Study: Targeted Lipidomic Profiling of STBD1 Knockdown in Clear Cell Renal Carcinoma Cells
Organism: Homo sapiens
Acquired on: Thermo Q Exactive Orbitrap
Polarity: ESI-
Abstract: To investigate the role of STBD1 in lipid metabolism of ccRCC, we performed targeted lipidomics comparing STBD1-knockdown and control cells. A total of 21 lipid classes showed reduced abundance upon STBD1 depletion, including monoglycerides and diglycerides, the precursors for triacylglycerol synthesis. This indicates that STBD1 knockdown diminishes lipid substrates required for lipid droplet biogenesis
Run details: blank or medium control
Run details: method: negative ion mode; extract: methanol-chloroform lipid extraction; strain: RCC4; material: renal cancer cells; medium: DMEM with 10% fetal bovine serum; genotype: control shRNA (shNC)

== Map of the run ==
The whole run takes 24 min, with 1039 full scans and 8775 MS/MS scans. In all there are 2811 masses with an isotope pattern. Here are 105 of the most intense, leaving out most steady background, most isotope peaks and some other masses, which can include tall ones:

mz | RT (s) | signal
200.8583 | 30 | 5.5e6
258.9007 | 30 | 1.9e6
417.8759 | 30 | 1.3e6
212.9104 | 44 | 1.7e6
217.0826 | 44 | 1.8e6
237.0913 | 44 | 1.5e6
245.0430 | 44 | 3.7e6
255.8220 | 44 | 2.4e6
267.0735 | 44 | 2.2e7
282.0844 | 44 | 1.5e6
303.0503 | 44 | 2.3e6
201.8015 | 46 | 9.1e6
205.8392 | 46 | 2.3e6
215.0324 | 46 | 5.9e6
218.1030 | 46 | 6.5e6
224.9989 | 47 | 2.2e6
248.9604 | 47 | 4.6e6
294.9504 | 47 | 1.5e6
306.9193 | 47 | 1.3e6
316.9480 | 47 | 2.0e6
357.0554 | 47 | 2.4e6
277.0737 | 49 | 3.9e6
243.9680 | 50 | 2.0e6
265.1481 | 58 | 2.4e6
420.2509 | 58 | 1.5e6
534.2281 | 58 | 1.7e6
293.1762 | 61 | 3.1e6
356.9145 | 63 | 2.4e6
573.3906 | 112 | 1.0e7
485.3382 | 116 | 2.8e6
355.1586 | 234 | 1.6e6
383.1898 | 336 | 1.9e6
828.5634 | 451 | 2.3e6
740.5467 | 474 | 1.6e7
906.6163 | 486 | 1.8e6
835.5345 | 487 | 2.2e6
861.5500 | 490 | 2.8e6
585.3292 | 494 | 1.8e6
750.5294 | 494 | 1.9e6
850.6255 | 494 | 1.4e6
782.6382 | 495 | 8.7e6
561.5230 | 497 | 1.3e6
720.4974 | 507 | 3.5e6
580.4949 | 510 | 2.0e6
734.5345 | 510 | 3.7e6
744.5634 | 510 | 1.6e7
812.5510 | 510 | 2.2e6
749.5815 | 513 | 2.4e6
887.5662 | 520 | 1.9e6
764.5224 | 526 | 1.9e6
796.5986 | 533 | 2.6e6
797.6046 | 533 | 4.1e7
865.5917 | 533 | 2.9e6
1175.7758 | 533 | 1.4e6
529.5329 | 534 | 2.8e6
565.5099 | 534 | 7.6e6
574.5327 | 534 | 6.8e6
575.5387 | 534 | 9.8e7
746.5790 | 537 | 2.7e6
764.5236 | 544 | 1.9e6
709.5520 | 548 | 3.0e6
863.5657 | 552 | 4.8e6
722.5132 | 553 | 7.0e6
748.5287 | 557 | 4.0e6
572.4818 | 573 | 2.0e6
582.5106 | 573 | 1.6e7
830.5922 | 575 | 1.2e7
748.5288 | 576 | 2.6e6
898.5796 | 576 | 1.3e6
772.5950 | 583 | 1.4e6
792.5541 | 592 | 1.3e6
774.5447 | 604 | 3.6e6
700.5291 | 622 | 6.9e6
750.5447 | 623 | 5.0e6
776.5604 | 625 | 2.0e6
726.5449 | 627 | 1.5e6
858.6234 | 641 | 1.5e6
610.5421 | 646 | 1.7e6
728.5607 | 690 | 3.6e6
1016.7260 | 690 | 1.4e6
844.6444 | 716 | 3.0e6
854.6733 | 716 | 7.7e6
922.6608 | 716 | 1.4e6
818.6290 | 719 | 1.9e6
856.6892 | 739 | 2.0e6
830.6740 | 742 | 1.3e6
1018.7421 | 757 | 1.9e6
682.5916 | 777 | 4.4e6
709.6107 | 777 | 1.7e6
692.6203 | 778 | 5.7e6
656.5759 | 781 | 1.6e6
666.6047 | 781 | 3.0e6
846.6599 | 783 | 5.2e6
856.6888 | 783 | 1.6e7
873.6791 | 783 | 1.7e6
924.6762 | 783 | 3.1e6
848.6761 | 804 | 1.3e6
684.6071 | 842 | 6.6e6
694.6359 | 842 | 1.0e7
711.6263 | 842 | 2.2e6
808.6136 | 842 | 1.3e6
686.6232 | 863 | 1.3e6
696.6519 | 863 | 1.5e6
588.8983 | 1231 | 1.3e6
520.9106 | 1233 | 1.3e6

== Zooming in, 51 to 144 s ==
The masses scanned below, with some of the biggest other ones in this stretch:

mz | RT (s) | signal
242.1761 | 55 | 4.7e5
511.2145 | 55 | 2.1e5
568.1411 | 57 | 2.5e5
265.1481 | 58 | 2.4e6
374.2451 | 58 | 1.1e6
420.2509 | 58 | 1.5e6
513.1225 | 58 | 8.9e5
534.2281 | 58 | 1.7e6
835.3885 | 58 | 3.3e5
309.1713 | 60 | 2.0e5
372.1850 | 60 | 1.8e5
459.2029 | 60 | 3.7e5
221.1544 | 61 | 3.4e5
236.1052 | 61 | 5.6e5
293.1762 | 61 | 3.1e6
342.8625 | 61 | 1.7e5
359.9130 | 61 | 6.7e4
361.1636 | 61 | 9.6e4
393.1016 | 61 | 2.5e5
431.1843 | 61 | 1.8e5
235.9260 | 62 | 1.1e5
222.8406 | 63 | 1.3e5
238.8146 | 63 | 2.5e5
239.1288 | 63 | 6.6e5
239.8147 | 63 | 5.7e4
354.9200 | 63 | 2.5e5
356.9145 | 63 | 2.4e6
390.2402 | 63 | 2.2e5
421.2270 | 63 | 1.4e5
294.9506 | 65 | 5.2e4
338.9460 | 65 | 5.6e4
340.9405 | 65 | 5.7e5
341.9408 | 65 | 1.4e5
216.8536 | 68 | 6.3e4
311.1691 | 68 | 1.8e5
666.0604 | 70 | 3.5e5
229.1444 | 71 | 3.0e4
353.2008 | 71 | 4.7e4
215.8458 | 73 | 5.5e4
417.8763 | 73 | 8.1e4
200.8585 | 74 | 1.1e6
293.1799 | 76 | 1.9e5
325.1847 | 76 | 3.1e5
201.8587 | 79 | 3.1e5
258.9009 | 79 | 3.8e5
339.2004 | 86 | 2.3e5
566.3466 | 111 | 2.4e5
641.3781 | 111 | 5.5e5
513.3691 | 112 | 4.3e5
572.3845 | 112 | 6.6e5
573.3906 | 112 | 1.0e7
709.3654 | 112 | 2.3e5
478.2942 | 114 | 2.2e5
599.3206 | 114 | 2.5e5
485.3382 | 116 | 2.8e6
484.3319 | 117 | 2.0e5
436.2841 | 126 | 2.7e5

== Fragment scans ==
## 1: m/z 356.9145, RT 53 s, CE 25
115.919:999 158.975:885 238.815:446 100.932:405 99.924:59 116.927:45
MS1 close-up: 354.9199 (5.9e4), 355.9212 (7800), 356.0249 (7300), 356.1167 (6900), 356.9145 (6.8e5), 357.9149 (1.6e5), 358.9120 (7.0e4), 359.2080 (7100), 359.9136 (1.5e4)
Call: Reads as inorganic or metal-containing ion.

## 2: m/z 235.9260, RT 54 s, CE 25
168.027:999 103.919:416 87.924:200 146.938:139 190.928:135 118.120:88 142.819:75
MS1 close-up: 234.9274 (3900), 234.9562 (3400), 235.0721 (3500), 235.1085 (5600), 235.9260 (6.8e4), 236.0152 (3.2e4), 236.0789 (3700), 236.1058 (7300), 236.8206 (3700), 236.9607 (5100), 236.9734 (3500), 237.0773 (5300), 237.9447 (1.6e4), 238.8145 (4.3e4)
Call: Reads as inorganic or metal-containing ion.

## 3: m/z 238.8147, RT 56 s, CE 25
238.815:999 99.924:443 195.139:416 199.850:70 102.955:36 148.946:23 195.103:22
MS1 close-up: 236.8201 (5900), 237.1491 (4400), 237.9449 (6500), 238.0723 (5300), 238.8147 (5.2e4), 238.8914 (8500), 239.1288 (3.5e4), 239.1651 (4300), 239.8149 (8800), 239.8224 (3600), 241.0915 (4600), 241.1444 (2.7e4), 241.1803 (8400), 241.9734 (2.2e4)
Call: Reads as inorganic or metal-containing ion. A better scan would help confirm this.

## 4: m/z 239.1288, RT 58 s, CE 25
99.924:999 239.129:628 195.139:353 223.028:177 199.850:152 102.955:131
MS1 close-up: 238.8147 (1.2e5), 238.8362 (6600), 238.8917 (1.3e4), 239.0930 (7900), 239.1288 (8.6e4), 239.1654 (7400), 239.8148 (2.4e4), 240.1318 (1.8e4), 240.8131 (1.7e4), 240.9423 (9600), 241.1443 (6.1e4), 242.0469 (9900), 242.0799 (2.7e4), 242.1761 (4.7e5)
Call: C13H19O4-; most likely C13H20O4 as [M-H]-. No structure assigned. The spectrum may be mixed.

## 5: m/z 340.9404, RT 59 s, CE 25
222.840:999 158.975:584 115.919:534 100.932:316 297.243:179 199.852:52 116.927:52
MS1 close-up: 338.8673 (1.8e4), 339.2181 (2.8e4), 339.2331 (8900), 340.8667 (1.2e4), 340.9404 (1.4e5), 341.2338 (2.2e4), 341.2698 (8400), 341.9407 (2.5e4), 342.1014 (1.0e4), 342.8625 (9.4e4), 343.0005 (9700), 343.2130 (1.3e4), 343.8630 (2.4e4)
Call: Reads as inorganic or metal-containing ion.

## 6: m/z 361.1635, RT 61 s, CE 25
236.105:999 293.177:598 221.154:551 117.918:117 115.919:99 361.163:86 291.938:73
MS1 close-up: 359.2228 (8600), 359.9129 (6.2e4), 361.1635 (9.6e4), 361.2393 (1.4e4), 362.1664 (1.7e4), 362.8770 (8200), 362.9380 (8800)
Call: C18H26NaO6-; most likely C17H26O4 as [M-H+HCOONa]-. No structure assigned. This ion alone may not settle the call.
Peak assignments:
  m/z 361.163 C18H26NaO6- precursor
  m/z 293.177 C17H25O4- (CHNaO2 lost)
  m/z 236.105 C13H16O4-•
  m/z 221.154 C14H21O2-

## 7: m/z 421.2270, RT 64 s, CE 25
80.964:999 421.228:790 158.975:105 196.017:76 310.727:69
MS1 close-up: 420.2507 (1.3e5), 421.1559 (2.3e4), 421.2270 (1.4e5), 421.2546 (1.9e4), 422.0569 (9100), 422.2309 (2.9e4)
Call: Best ion formula, uncertain: C20H37O7S-.

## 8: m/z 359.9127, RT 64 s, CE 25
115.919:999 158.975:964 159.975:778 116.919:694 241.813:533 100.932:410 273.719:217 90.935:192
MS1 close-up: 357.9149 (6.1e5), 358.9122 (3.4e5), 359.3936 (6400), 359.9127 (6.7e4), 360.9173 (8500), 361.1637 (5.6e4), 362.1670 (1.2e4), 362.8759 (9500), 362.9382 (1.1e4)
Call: Reads as inorganic or metal-containing ion.

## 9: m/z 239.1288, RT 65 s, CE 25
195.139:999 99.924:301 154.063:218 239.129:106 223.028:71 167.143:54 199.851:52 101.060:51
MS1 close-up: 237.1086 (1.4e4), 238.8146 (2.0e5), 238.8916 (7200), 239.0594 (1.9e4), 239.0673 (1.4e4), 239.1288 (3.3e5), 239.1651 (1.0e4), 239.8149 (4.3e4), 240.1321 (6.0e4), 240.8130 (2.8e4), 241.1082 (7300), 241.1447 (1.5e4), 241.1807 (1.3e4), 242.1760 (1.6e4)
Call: C13H19O4-; most likely C13H20O4 as [M-H]-. No structure assigned. A better scan would help confirm this.
Peak assignments:
  m/z 239.129 C13H19O4- precursor
  m/z 195.139 C12H19O2- (CO2 lost)
  m/z 167.143 C11H19O- (C2O3 lost)
  m/z 154.063 C8H10O3-•
Ranked candidates for C13H20O4 [M-H]-:
  2-heptyl-4-methyl-5-oxo-2H-furan-3-carboxylic acid, CCCCCCCC1OC(=O)C(C)=C1C(=O)O, p=0.25
  4-heptyl-3,3a,4,6a-tetrahydrofuro[2,3-c]furan-2,6-dione, CCCCCCCC1OC(=O)C2OC(=O)CC12, p=0.06
  none of these, p=0.69

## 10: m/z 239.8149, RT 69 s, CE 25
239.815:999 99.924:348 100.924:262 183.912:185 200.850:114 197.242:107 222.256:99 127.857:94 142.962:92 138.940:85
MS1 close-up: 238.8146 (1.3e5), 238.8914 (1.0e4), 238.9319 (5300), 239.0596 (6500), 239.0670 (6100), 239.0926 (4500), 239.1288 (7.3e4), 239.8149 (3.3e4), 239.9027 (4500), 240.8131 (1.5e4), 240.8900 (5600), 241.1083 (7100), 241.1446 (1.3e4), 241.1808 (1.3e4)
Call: Reads as inorganic or metal-containing ion.

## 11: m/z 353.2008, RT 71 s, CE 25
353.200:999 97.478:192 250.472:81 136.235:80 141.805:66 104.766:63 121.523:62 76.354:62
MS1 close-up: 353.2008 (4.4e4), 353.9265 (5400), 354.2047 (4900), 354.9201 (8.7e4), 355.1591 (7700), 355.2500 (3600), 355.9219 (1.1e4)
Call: Best ion formula, uncertain: C16H33O6S-. This ion alone may not settle the call.

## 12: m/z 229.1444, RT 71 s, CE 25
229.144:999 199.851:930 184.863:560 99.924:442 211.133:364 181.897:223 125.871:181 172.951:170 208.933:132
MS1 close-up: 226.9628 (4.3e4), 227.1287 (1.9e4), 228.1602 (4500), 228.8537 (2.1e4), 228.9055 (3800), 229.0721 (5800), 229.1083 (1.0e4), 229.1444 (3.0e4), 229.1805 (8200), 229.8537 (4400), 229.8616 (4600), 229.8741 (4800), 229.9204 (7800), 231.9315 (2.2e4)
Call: Best ion formula, uncertain: C12H21O4-. The call may need more than this one scan. Some main peaks are unassigned, so the spectrum may be mixed. The spectrum may be mixed.

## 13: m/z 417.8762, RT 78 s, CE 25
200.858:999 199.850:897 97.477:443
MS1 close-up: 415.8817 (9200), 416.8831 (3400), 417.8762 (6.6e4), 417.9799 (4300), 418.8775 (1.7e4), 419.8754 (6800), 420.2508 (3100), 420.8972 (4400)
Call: Reads as inorganic or metal-containing ion.

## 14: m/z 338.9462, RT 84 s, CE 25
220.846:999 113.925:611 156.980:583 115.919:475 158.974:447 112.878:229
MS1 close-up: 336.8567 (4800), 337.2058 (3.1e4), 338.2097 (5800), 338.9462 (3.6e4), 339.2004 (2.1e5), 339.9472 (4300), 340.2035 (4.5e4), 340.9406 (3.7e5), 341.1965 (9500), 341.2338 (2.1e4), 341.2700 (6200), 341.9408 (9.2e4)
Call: Reads as inorganic or metal-containing ion. The spectrum may be mixed.

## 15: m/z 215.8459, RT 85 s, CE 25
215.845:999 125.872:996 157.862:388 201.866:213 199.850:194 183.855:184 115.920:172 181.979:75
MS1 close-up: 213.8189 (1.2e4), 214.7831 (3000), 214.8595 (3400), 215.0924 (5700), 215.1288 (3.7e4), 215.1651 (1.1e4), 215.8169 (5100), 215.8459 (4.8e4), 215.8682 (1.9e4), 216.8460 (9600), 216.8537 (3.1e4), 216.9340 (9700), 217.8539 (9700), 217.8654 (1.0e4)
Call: Reads as inorganic or metal-containing ion.

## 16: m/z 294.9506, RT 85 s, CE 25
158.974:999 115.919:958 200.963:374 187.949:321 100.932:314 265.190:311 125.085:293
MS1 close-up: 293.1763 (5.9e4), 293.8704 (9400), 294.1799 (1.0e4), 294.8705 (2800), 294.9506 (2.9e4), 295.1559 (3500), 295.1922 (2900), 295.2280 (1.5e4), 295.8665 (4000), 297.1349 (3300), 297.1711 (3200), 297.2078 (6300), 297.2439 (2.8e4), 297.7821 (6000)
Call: Reads as inorganic or metal-containing ion.

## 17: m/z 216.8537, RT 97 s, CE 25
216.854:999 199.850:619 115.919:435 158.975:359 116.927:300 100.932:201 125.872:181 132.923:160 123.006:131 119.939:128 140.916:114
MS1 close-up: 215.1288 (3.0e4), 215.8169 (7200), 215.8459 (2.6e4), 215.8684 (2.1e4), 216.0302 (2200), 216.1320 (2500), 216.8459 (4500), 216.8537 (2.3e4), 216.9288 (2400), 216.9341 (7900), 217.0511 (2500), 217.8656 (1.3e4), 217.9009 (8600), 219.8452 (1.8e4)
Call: Reads as inorganic or metal-containing ion.

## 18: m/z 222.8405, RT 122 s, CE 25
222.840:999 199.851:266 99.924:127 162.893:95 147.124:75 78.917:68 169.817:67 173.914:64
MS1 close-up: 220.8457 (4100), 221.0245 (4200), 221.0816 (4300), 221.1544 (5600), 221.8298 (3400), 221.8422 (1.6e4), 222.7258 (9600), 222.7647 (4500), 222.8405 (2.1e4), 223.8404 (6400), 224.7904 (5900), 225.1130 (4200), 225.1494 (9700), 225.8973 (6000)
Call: Reads as inorganic or metal-containing ion. A better scan would help confirm this.

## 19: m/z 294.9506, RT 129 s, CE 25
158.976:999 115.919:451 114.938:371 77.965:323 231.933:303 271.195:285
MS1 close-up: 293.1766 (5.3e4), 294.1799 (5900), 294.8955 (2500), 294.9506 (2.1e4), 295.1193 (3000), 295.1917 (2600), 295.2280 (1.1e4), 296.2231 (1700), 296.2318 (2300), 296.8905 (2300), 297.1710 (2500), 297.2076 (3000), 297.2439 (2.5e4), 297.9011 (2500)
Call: Reads as inorganic or metal-containing ion.

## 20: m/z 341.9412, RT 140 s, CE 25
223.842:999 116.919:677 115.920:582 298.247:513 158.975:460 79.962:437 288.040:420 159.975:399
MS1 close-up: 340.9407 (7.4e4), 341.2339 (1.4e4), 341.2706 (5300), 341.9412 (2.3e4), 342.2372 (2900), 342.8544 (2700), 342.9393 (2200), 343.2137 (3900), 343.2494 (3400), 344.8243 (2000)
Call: Reads as inorganic or metal-containing ion.

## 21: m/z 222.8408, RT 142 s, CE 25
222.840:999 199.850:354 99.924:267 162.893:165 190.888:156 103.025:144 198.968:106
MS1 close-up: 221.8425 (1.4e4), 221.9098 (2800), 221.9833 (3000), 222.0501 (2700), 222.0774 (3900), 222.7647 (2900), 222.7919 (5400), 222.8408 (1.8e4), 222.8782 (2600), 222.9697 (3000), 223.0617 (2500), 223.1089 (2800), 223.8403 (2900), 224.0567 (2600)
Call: Reads as inorganic or metal-containing ion. A better scan would help confirm this. The spectrum may be mixed.

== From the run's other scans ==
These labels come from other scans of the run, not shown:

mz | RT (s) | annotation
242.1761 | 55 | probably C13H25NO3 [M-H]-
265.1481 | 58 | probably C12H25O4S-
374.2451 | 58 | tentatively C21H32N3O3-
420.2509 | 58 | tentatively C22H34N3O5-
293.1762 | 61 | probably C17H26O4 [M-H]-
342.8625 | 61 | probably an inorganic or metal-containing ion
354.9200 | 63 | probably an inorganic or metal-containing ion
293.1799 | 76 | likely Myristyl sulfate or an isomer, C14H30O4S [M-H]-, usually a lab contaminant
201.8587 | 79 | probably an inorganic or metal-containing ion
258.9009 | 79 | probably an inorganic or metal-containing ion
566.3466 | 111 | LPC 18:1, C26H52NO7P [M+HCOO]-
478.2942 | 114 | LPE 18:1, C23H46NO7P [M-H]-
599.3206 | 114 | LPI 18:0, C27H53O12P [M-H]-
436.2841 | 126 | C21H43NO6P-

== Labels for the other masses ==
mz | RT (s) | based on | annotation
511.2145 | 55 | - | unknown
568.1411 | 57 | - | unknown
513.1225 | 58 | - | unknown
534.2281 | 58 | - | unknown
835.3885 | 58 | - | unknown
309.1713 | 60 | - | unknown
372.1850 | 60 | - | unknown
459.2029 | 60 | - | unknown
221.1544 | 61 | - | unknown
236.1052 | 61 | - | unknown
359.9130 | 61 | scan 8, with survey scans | probably an isotope peak of 356.9145
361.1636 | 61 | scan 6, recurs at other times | probably C17H26O4 [M-H+HCOONa]- (perhaps background, or a peak's tail)
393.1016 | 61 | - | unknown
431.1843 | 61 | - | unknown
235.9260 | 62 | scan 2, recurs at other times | probably an inorganic or metal-containing ion (perhaps background, or a peak's tail)
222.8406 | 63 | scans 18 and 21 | probably an inorganic or metal-containing ion
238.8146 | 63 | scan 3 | probably an inorganic or metal-containing ion
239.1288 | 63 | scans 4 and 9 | probably C13H20O4 [M-H]- (the spectrum may be mixed)
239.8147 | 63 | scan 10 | probably an inorganic or metal-containing ion
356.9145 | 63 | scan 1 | probably an inorganic or metal-containing ion
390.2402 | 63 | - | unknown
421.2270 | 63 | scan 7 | tentatively C20H37O7S-
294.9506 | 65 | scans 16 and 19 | probably an inorganic or metal-containing ion
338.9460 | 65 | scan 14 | probably an inorganic or metal-containing ion
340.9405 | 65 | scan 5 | probably an inorganic or metal-containing ion
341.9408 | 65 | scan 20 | probably an inorganic or metal-containing ion
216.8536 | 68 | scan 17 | probably an inorganic or metal-containing ion
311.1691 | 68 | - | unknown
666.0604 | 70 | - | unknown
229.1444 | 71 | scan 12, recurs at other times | tentatively C12H21O4- (the spectrum may be mixed) (perhaps background, or a peak's tail)
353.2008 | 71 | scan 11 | tentatively C16H33O6S-
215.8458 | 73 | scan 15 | probably an inorganic or metal-containing ion
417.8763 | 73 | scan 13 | probably an inorganic or metal-containing ion
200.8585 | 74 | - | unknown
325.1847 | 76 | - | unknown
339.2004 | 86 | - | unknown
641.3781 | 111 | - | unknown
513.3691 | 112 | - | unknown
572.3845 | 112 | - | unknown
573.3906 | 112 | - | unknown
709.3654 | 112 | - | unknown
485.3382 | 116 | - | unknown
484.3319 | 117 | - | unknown